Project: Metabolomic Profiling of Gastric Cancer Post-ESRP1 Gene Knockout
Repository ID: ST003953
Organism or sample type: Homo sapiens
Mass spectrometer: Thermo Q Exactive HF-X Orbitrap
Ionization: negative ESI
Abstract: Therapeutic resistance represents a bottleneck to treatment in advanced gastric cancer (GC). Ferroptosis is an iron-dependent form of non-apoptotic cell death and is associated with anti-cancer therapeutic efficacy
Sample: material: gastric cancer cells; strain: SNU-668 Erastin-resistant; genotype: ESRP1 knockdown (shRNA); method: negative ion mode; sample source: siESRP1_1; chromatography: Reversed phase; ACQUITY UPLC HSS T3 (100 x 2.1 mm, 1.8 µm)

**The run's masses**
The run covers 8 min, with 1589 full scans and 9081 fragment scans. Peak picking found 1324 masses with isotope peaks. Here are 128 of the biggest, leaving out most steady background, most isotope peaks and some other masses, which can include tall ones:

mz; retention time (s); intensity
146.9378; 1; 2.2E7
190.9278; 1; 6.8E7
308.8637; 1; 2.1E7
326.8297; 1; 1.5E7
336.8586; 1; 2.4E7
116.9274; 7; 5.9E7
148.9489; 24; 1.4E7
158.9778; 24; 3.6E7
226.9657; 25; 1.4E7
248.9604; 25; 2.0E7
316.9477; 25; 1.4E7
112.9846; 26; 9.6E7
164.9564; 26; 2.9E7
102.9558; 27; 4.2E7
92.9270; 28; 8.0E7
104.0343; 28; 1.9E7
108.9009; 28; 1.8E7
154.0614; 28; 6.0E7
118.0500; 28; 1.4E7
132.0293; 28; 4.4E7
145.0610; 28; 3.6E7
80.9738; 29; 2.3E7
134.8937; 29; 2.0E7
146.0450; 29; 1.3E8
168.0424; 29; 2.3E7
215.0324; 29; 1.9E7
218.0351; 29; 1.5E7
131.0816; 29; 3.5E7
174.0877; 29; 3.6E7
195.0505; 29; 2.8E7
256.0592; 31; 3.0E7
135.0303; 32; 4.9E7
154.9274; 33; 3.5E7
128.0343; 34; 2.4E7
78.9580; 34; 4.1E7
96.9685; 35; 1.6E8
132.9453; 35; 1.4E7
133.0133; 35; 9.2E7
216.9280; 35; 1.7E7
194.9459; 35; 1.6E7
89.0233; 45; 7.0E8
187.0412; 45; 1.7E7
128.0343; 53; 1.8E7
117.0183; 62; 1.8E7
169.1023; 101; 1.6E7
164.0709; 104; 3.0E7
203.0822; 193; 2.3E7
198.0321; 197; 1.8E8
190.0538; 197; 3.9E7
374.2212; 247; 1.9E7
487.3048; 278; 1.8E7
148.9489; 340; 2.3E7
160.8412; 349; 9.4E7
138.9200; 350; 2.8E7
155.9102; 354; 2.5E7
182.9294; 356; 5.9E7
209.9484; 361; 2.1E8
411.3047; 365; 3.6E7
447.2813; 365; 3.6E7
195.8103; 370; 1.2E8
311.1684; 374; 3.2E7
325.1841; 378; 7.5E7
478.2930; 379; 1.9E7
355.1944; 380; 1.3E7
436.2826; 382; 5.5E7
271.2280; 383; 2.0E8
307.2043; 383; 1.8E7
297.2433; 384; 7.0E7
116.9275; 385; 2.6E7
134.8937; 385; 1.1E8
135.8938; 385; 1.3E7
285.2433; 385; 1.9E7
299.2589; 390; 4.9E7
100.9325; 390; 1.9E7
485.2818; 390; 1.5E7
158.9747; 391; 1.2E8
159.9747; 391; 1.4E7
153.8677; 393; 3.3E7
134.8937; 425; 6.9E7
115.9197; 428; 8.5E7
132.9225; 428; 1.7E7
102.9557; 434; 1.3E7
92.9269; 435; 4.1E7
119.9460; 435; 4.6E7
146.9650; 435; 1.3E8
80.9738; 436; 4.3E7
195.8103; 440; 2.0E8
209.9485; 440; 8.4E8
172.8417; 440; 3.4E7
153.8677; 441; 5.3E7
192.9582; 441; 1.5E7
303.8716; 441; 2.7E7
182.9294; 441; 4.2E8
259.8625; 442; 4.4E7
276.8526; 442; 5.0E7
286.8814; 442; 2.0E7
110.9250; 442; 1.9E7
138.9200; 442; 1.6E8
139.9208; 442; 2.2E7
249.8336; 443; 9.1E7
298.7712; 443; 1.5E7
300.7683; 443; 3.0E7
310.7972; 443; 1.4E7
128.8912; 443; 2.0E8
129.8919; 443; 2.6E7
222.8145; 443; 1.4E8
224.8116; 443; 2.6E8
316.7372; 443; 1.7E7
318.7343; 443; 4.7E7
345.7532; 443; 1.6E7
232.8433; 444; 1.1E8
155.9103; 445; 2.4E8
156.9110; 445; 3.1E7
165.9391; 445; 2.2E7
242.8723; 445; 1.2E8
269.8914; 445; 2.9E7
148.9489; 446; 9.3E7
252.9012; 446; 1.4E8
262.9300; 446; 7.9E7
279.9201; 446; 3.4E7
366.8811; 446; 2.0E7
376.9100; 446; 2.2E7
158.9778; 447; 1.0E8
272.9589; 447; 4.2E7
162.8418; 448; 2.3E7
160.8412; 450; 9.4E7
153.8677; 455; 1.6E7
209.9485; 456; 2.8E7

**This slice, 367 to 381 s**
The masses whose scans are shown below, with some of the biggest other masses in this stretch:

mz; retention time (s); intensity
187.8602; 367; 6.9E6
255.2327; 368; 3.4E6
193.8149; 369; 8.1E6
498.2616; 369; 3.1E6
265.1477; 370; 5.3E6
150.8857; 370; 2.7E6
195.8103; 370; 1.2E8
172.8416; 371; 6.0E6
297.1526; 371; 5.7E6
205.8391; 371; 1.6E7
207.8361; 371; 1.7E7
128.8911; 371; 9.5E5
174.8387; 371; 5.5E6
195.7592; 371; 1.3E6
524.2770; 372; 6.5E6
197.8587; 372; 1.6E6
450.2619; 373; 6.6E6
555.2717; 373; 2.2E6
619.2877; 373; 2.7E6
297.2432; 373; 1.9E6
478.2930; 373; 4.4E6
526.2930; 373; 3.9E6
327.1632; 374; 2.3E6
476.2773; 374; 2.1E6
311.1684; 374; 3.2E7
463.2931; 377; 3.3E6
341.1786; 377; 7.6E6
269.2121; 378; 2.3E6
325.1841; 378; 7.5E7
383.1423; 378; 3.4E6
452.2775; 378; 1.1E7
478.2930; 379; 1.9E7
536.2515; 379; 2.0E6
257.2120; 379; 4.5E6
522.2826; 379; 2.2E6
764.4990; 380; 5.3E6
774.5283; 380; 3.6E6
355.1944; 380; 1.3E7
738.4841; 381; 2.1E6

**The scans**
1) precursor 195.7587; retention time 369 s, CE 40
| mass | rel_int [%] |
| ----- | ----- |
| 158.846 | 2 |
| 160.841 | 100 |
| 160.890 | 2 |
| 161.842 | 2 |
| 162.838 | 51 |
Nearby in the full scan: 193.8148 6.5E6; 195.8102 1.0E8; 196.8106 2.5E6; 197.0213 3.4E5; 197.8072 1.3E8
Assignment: Reads as inorganic or metal-containing ion. The spectrum may be mixed.

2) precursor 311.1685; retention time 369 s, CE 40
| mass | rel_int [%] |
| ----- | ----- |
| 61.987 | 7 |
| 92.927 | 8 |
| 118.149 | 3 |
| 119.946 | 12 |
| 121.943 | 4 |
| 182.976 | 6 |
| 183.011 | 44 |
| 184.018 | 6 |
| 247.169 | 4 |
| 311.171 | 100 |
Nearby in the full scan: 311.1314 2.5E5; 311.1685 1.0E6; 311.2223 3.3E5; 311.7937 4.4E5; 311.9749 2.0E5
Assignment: Tentative formulas, best first: C17H27O3S- 0.09.

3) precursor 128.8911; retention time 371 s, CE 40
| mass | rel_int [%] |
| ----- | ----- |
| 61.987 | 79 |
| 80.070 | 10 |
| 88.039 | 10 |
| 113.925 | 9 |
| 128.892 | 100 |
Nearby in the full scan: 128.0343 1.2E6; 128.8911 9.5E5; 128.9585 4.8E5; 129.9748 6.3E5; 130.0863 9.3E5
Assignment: Reads as inorganic or metal-containing ion.

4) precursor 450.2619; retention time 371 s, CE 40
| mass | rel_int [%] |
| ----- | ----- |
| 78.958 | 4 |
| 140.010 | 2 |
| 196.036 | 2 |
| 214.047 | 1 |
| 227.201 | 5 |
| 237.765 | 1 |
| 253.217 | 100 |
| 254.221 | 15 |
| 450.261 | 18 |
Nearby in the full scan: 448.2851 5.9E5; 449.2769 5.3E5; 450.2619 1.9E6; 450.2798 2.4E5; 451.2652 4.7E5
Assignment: LPE 16:1, C21H42NO7P, [M-H]-; lysophosphatidylethanolamine by its class-specific fragments. Double-bond position and branching are not determined.
Assigned peaks: 78.958 = O3P-; 450.261 = precursor

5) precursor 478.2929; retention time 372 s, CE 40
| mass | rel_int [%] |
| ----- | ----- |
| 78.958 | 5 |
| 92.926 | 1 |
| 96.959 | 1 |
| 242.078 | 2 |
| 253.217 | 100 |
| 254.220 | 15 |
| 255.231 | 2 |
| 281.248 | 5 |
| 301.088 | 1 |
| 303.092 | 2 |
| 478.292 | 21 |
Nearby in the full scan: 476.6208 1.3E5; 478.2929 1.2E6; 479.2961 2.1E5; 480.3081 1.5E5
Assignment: Ion formula C23H45NO7P-; adduct and structure open. A better scan would help confirm this.

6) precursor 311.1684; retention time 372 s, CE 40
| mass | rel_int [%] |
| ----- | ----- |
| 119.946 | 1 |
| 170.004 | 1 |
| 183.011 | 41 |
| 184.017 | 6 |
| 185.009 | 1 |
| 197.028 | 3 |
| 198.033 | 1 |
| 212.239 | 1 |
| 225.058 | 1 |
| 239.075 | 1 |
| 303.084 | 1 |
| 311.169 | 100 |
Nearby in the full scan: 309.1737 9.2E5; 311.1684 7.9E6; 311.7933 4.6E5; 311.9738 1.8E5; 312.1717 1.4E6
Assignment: Tentative formulas, best first: C17H27O3S- 0.66. The first would be C17H28O3S as [M-H]-.

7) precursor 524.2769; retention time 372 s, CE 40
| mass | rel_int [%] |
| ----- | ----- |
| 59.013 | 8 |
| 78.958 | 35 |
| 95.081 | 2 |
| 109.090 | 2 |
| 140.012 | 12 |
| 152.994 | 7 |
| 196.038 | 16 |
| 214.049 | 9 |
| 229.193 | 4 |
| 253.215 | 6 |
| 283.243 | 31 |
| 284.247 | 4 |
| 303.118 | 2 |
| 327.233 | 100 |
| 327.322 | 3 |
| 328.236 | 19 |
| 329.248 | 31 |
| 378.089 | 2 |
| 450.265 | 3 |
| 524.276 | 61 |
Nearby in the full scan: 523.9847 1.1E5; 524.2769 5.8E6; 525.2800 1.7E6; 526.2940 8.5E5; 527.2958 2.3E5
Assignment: Fragments are those of a lysophosphatidylethanolamine. Mass fits LPE 22:6, C27H44NO7P, as [M-H]-. Double-bond position and branching are not determined.
Assigned peaks: 59.013 = C2H3O2-; 78.958 = O3P-; 140.012 = C2H7NO4P-; 152.994 = C3H6O5P-; 214.049 = C12H8NO3-; 253.215 = C16H29O2-; 524.276 = precursor

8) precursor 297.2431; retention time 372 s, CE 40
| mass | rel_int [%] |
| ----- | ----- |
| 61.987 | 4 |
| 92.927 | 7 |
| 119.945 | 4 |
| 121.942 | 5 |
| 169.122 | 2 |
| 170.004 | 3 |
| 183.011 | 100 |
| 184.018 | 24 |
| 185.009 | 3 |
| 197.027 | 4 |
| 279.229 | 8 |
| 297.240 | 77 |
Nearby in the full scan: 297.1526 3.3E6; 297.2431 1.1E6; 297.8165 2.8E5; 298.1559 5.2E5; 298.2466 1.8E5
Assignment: Ion formula C18H33O3-; adduct and structure open. The spectrum may be mixed.

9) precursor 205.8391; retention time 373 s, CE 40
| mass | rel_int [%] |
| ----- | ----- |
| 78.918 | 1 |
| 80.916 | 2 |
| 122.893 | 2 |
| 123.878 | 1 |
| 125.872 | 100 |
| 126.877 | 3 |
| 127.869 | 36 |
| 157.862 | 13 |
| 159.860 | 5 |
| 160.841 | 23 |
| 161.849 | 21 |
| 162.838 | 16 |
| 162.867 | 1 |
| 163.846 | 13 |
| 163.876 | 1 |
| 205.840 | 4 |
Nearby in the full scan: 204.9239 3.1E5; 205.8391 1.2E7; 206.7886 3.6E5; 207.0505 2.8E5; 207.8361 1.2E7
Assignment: Reads as inorganic or metal-containing ion.

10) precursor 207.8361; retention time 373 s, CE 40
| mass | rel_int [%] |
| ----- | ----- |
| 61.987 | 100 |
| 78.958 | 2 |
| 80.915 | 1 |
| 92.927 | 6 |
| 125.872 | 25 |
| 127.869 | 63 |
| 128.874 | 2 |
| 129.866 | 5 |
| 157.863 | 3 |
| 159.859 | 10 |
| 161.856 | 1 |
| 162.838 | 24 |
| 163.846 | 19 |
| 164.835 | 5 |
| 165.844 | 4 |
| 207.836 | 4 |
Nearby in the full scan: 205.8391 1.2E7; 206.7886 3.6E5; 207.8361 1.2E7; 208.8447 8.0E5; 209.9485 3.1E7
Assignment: Reads as inorganic or metal-containing ion.

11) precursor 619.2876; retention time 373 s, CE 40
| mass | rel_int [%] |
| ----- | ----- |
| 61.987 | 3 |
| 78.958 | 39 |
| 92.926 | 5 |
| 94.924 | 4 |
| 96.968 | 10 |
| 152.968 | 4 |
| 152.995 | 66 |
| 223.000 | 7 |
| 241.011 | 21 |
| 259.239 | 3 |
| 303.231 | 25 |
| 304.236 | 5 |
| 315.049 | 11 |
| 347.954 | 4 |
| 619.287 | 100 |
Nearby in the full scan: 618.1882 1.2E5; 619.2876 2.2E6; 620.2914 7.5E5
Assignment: Level 3: LPI 20:4 | C29H49O12P | [M-H]-. The chain is known only by its carbons and double bonds.
Assigned peaks: 78.958 = O3P-; 152.995 = C3H6O5P-; 223.000 = C6H8O7P-; 241.011 = C6H10O8P-; 303.231 = C20H31O2-; 315.049 = C16H11O7-; 619.287 = precursor

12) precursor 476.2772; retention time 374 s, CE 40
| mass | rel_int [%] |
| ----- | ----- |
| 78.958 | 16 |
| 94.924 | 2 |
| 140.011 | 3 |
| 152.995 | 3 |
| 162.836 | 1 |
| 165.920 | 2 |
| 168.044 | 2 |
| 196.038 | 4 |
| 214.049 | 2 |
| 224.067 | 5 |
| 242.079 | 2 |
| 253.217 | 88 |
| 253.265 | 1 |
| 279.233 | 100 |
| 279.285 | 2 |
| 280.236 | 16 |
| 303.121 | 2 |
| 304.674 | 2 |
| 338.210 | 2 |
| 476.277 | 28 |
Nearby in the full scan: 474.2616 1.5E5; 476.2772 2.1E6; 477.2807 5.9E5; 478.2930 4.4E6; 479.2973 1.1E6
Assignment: Level 3: LPE 18:2 | C23H44NO7P | [M-H]-. Double-bond position and branching are not determined.
Assigned peaks: 78.958 = O3P-; 476.277 = precursor

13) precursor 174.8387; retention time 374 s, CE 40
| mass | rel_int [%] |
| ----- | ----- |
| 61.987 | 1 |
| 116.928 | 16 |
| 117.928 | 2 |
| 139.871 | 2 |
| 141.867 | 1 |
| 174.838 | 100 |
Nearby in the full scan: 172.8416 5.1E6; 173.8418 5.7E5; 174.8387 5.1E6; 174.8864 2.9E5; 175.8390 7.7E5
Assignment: Reads as inorganic or metal-containing ion.

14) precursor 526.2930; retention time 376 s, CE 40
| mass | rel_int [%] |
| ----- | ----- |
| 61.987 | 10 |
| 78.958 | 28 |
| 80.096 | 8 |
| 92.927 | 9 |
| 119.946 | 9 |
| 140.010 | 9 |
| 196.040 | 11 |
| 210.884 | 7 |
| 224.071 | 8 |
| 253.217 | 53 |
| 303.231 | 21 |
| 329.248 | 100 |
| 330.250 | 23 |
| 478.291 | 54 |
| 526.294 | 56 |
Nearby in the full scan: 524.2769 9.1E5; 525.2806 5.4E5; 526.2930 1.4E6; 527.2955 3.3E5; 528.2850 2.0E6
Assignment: LPE 22:5, C27H46NO7P, [M-H]-; lysophosphatidylethanolamine by its class-specific fragments.
Assigned peaks: 78.958 = O3P-; 140.010 = C2H7NO4P-; 224.071 = C14H10NO2-; 303.231 = C20H31O2-; 526.294 = precursor

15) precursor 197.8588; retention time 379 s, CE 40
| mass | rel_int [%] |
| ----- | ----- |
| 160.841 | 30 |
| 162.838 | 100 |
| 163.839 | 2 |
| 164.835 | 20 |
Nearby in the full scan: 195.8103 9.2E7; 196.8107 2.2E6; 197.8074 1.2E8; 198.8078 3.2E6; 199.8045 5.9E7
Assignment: Reads as inorganic or metal-containing ion. The spectrum may be mixed.

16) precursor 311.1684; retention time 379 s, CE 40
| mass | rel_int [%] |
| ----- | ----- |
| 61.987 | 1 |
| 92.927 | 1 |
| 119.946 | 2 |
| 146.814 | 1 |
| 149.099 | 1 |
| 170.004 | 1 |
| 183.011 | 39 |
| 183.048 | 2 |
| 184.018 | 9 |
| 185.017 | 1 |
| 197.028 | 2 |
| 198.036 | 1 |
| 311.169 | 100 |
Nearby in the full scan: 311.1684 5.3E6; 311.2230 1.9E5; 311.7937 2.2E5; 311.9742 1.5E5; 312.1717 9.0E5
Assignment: Tentative formulas, best first: C17H27O3S- 0.63. The first would be C17H28O3S as [M-H]-.

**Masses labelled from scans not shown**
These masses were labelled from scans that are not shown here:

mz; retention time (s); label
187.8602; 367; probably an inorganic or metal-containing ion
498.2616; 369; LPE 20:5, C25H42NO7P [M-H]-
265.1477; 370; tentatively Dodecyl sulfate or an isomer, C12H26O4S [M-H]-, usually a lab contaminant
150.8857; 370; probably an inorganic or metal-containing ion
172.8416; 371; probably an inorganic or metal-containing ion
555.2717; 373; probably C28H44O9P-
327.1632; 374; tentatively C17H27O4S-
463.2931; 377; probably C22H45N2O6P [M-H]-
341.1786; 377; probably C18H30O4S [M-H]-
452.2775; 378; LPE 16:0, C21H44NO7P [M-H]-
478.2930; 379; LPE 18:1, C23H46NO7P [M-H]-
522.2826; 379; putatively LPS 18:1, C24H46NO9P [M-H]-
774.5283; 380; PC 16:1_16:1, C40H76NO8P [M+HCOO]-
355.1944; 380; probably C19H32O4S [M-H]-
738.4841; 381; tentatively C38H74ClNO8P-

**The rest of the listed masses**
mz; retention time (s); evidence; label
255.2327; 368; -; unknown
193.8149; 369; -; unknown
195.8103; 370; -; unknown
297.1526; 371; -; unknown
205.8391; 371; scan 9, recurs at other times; probably an inorganic or metal-containing ion (perhaps background, or a peak's tail)
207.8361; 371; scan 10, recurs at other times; probably an inorganic or metal-containing ion (perhaps background, or a peak's tail)
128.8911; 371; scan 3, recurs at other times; probably an inorganic or metal-containing ion (perhaps background, or a peak's tail)
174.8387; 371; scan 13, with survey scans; probably an isotope peak of 172.8416
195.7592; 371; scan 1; probably an inorganic or metal-containing ion
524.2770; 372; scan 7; LPE 22:6, C27H44NO7P [M-H]-
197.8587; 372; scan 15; probably an inorganic or metal-containing ion
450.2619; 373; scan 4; LPE 16:1, C21H42NO7P [M-H]-
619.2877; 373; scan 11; LPI 20:4, C29H49O12P [M-H]-
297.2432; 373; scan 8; probably C18H33O3- (the spectrum may be mixed)
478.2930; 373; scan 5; probably C23H45NO7P-
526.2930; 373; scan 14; LPE 22:5, C27H46NO7P [M-H]-
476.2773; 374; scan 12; LPE 18:2, C23H44NO7P [M-H]-
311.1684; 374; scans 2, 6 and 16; unknown
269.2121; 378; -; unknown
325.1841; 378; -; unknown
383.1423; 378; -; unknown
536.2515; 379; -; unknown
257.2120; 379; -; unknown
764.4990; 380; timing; probably [M+Cl]- of the molecule that gives 774.5283 (PC 16:1_16:1)

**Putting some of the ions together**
- At 380 s, 2 masses probably come from one molecule, PC 16:1_16:1 (C40H76NO8P): 774.5283 [M+HCOO]- and 764.4990 [M+Cl]-.